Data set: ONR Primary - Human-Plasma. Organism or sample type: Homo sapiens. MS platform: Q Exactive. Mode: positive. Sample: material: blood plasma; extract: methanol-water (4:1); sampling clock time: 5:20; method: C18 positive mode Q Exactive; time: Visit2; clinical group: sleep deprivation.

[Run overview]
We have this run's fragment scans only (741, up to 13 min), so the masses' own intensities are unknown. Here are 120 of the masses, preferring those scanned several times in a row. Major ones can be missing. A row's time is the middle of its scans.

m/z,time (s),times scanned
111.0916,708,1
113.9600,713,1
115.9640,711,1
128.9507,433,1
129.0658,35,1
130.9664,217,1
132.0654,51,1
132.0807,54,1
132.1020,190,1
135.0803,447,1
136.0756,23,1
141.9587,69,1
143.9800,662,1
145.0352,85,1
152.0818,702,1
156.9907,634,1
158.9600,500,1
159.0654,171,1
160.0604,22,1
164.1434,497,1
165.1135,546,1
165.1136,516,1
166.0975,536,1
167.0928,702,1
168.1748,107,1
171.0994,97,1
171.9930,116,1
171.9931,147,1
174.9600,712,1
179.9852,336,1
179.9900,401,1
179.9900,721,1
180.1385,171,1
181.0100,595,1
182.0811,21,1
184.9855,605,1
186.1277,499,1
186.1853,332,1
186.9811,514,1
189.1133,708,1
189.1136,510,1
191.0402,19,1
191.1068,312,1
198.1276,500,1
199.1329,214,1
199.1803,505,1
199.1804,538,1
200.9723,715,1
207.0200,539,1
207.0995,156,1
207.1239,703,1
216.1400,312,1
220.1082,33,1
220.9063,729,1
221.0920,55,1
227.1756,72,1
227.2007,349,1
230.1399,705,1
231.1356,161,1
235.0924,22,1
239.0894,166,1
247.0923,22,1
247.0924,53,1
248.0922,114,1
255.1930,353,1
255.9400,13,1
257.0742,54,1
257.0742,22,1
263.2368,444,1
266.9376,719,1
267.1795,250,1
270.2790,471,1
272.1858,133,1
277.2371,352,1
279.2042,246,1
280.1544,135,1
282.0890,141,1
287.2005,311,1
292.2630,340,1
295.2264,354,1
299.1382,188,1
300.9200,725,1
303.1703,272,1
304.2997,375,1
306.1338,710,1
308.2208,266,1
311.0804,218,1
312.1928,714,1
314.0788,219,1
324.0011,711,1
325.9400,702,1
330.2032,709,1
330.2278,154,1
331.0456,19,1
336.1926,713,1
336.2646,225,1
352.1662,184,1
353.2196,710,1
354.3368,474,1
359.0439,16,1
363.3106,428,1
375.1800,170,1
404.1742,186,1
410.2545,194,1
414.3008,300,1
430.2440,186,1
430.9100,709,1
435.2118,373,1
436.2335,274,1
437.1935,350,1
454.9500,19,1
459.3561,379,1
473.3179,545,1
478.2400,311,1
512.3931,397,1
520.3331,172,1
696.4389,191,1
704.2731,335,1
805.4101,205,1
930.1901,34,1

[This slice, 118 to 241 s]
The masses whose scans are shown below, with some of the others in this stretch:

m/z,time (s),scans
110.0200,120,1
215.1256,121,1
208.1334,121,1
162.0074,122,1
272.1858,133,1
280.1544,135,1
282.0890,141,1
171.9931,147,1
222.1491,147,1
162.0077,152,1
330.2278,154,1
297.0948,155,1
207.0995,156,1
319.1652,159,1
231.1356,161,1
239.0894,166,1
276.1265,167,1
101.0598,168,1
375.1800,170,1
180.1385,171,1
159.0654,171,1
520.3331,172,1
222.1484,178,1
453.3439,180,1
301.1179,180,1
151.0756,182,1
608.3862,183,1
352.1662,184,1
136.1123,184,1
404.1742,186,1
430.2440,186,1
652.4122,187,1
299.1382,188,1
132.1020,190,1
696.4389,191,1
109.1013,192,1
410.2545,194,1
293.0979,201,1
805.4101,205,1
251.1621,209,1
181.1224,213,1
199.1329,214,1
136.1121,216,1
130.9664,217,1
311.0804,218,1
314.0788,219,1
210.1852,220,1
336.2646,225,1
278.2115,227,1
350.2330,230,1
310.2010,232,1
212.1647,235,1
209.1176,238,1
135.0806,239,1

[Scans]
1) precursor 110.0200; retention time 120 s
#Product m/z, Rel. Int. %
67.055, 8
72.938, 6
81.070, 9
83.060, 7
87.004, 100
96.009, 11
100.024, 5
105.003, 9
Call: Reads as inorganic or metal-containing ion. Estimated probability 0.92.

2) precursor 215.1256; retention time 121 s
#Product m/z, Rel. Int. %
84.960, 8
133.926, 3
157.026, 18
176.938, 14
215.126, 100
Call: Reads as inorganic or metal-containing ion. A better scan would help confirm this. Estimated probability 0.78.

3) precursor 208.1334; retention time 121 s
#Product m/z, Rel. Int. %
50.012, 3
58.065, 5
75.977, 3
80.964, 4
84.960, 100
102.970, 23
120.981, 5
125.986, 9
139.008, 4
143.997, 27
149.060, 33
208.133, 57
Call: Best ion formula, uncertain: C12H18NO2+. Some main peaks are unassigned, so the spectrum may be mixed.

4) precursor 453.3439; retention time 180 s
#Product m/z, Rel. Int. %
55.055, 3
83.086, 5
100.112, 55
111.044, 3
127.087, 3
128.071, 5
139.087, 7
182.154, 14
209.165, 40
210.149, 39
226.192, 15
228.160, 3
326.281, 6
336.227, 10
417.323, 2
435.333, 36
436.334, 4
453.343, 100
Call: The ion is C24H45N4O4+. Estimated probability 1.00. Class: Lactams.
Annotated peaks:
55.055 C4H7+
83.086 C6H11+
100.112 C6H14N+
111.044 C6H7O2+
127.087 C6H11N2O+
128.071 C6H10NO2+
139.087 C7H11N2O+
182.154 C11H20NO+
209.165 C12H21N2O+
210.149 C12H20NO2+
226.192 C12H24N3O+
228.160 C12H22NO3+
326.281 C18H36N3O2+
336.227 C18H30N3O3+
417.323 C24H41N4O2+
435.333 C24H43N4O3+
453.343 C24H45N4O4+ (precursor)

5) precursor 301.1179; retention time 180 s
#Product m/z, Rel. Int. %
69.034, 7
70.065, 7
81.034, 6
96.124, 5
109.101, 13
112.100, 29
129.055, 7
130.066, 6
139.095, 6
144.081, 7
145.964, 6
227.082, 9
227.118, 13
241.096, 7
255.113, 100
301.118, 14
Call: Best ion formula, uncertain: C16H17N2O4+. Estimated probability 0.79.
Annotated peaks:
69.034 C4H5O+
70.065 C4H8N+
81.034 C5H5O+
109.101 C8H13+
129.055 C6H9O3+
130.066 C9H8N+
144.081 C10H10N+
227.082 C13H11N2O2+
227.118 C14H15N2O+
255.113 C15H15N2O2+
301.118 C16H17N2O4+ (precursor)

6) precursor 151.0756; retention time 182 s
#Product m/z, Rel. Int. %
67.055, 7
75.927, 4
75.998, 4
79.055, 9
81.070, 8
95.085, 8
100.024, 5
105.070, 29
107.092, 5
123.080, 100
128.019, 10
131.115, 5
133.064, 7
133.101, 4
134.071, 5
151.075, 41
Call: The ion is C9H11O2+. Estimated probability 1.00.
Annotated peaks:
67.055 C5H7+
79.055 C6H7+
81.070 C6H9+
95.085 C7H11+
105.070 C8H9+
123.080 C8H11O+
133.064 C9H9O+
151.075 C9H11O2+ (precursor)

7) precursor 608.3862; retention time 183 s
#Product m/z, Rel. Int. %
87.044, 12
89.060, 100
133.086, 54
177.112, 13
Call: [M+NH4]+ of C26H54O14: HO-PEG13-OH, OCCOCCOCCOCCOCCOCCOCCOCCOCCOCCOCCOCCOCCO. Estimated probability 0.97.
Annotated peaks:
87.044 C4H7O2+
89.060 C4H9O2+
133.086 C6H13O3+
177.112 C8H17O4+
Chance of each structure for C26H54O14 [M+NH4]+:
HO-PEG13-OH, OCCOCCOCCOCCOCCOCCOCCOCCOCCOCCOCCOCCOCCO (97%)
something else (3%)

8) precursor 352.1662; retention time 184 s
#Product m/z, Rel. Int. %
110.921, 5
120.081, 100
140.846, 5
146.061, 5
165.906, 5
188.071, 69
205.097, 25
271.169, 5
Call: H-phe-trp-oh, NC(Cc1ccccc1)C(=O)NC(Cc1c[nH]c2ccccc12)C(=O)O or a close isomer (C20H21N3O3, [M+H]+). Estimated probability 0.99. Class: Carboxylic acids and derivatives.
Annotated peaks:
120.081 C8H10N+
146.061 C9H8NO+
188.071 C11H10NO2+
205.097 C11H13N2O2+

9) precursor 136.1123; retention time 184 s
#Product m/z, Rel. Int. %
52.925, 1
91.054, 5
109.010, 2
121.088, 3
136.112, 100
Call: The ion is C9H14N+. Estimated probability 1.00.
Annotated peaks:
91.054 C7H7+
121.088 C8H11N+•
136.112 C9H14N+ (precursor)

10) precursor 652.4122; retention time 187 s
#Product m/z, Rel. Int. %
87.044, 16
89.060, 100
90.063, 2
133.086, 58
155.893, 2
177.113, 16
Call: Formula C28H58O15, ion [M+NH4]+. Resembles HO-PEG14-OH (OCCOCCOCCOCCOCCOCCOCCOCCOCCOCCOCCOCCOCCOCCO) but not peak for peak; possibly an isomer.
Annotated peaks:
87.044 C4H7O2+
89.060 C4H9O2+
133.086 C6H13O3+
177.113 C8H17O4+

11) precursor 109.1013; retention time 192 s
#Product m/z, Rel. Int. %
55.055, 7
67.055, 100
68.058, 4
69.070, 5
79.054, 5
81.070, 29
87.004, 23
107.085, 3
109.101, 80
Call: The ion is C8H13+. Estimated probability 1.00.
Annotated peaks:
55.055 C4H7+
67.055 C5H7+
69.070 C5H9+
79.054 C6H7+
81.070 C6H9+
109.101 C8H13+ (precursor)

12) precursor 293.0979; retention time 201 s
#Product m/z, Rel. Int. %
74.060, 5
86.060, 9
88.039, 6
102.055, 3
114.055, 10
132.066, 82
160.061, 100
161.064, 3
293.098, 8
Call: [M+H]+ of EDTA (C10H16N2O8); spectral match. O=C(O)CN(CCN(CC(=O)O)CC(=O)O)CC(=O)O.
Annotated peaks:
74.060 C3H8NO+
86.060 C4H8NO+
88.039 C3H6NO2+
102.055 C4H8NO2+
114.055 C5H8NO2+
132.066 C5H10NO3+
160.061 C6H10NO4+
293.098 C10H17N2O8+ (precursor)

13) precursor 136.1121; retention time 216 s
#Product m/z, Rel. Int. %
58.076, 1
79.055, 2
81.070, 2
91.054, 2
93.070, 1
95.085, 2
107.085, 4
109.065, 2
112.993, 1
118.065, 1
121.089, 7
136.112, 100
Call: The ion is C9H14N+. Estimated probability 1.00.
Annotated peaks:
79.055 C6H7+
81.070 C6H9+
91.054 C7H7+
93.070 C7H9+
95.085 C7H11+
107.085 C8H11+
121.089 C8H11N+•
136.112 C9H14N+ (precursor)

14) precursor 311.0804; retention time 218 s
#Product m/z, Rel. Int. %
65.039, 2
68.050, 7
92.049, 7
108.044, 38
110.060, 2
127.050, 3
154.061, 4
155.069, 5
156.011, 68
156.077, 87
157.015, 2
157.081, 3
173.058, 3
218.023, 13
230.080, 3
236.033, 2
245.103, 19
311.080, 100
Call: [M+H]+, C12H14N4O4S, COc1cc(NS(=O)(=O)c2ccc(N)cc2)nc(OC)n1, Sulfadimethoxine [level 2] The spectrum does not separate it from Sulfadoxine (COc1ncnc(NS(=O)(=O)c2ccc(N)cc2)c1OC).
Annotated peaks:
65.039 C5H5+
92.049 C6H6N+
108.044 C6H6NO+
110.060 C6H8NO+
127.050 C5H7N2O2+
154.061 C6H8N3O2+
156.011 C6H6NO2S+
156.077 C6H10N3O2+
218.023 C6H8N3O4S+
245.103 C12H13N4O2+
311.080 C12H15N4O4S+ (precursor)

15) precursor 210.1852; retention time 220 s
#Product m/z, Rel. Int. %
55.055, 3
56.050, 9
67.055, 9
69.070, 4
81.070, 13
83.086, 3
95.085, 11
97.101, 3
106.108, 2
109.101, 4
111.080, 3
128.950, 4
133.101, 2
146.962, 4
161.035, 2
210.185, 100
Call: The ion is C13H24NO+. Estimated probability 0.99.
Annotated peaks:
55.055 C4H7+
56.050 C3H6N+
67.055 C5H7+
69.070 C5H9+
81.070 C6H9+
83.086 C6H11+
95.085 C7H11+
97.101 C7H13+
109.101 C8H13+
111.080 C7H11O+
133.101 C10H13+
210.185 C13H24NO+ (precursor)

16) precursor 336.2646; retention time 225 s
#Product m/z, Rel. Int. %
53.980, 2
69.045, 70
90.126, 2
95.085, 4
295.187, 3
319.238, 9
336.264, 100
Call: Likely formula C19H33N3O2 ([M+H]+, ion C19H34N3O2+). Estimated probability 0.80.
Annotated peaks:
69.045 C3H5N2+
95.085 C7H11+
319.238 C19H31N2O2+
336.264 C19H34N3O2+ (precursor)
Chance of each structure for C19H33N3O2 [M+H]+:
NC(=O)CCCCCCCCCCCCCCC(=O)n1ccnc1 (in silico) (12%)
11-amino-4-(1H-pyrrol-2-ylamino)pentadec-2-enoic acid, CCCCC(N)CCCCCCC(C=CC(=O)O)Nc1ccc[nH]1 (4%)
something else (84%)

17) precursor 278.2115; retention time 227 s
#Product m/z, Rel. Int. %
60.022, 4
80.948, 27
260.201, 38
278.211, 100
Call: The ion is C17H28NO2+. Estimated probability 0.98.
Annotated peaks:
260.201 C17H26NO+
278.211 C17H28NO2+ (precursor)

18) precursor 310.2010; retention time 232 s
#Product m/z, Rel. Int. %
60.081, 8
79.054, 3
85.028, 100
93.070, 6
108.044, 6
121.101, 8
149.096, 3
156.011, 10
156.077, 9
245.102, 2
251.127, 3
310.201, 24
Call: CAR 10:3, C17H27NO4, [M+H]+; acylcarnitine by its class-specific fragments.
Annotated peaks:
60.081 C3H10N+
85.028 C4H5O2+
93.070 C7H9+
108.044 C6H6NO+
121.101 C9H13+
310.201 C17H28NO4+ (precursor)

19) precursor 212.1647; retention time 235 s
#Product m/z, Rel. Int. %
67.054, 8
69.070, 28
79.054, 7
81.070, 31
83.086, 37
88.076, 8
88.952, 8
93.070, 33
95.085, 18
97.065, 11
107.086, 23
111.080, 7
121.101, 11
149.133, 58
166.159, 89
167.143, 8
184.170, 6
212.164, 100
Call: The ion is C12H22NO2+. Estimated probability 1.00.
Annotated peaks:
67.054 C5H7+
69.070 C5H9+
79.054 C6H7+
81.070 C6H9+
83.086 C6H11+
88.076 C4H10NO+
93.070 C7H9+
95.085 C7H11+
97.065 C6H9O+
107.086 C8H11+
111.080 C7H11O+
121.101 C9H13+
149.133 C11H17+
166.159 C11H20N+
167.143 C11H19O+
184.170 C11H22NO+
212.164 C12H22NO2+ (precursor)

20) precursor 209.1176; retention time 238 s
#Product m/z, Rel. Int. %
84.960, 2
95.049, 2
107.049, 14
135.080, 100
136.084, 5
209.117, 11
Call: The ion is C12H17O3+. Estimated probability 0.99.
Annotated peaks:
107.049 C7H7O+
135.080 C9H11O+
209.117 C12H17O3+ (precursor)

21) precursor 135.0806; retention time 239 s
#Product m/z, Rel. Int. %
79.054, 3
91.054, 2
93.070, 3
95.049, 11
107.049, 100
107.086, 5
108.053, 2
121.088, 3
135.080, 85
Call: The ion is C9H11O+. Estimated probability 1.00.
Annotated peaks:
95.049 C6H7O+
107.049 C7H7O+
107.086 C8H11+
135.080 C9H11O+ (precursor)

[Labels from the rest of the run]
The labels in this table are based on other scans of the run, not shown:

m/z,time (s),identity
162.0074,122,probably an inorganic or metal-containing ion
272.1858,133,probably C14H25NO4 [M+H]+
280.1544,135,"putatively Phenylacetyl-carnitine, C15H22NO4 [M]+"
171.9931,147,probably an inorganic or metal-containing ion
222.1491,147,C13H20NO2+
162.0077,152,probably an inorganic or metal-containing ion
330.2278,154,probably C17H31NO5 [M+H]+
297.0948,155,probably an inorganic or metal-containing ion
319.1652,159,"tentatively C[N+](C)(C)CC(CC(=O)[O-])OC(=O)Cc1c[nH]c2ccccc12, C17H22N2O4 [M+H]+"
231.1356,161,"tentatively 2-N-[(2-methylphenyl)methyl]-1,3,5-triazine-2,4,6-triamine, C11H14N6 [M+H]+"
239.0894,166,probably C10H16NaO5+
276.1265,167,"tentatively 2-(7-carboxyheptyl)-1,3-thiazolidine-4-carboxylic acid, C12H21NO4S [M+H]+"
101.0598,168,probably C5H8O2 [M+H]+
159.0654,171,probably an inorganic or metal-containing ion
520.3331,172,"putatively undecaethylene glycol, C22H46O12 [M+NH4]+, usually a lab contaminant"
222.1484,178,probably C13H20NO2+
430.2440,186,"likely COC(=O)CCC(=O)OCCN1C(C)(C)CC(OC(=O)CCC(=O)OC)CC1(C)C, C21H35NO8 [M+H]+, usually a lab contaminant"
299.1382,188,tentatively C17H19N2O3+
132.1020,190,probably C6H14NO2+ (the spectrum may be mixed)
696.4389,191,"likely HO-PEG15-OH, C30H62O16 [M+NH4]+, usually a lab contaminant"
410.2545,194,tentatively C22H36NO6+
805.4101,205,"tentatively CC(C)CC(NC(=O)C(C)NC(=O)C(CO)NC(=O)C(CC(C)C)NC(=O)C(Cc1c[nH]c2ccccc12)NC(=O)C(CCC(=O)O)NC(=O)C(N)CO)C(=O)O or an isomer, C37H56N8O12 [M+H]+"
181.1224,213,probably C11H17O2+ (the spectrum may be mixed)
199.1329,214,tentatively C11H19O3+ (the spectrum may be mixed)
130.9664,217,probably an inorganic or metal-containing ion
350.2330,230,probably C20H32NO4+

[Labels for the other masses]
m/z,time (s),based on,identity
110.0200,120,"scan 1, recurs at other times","probably an inorganic or metal-containing ion (perhaps background, or a peak's tail)"
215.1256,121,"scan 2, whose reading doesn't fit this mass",not assigned
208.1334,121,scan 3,tentatively C12H18NO2+ (the spectrum may be mixed)
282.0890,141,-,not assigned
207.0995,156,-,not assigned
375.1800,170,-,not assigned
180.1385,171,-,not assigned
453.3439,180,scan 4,C24H45N4O4+
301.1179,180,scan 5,tentatively C16H17N2O4+
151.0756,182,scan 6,C9H11O2+
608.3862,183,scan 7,"HO-PEG13-OH, C26H54O14 [M+NH4]+, usually a lab contaminant"
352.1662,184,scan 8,"H-phe-trp-oh or an isomer, C20H21N3O3 [M+H]+"
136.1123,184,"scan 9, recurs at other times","C9H14N+ (perhaps background, or a peak's tail)"
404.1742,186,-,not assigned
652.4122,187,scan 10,"tentatively HO-PEG14-OH or an isomer, C28H58O15 [M+NH4]+, usually a lab contaminant"
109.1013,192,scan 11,C8H13+
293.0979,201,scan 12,"putatively EDTA, C10H16N2O8 [M+H]+, usually a lab contaminant"
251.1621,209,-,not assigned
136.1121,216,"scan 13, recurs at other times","C9H14N+ (perhaps background, or a peak's tail)"
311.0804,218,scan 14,"putatively Sulfadimethoxine or an isomer, C12H14N4O4S [M+H]+, often an added standard"
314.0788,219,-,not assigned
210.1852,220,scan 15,C13H24NO+
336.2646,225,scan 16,probably C19H33N3O2 [M+H]+
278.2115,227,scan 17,C17H28NO2+
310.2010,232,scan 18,"CAR 10:3, C17H27NO4 [M+H]+"
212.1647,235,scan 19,C12H22NO2+
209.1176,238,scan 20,C12H17O3+
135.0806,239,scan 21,C9H11O+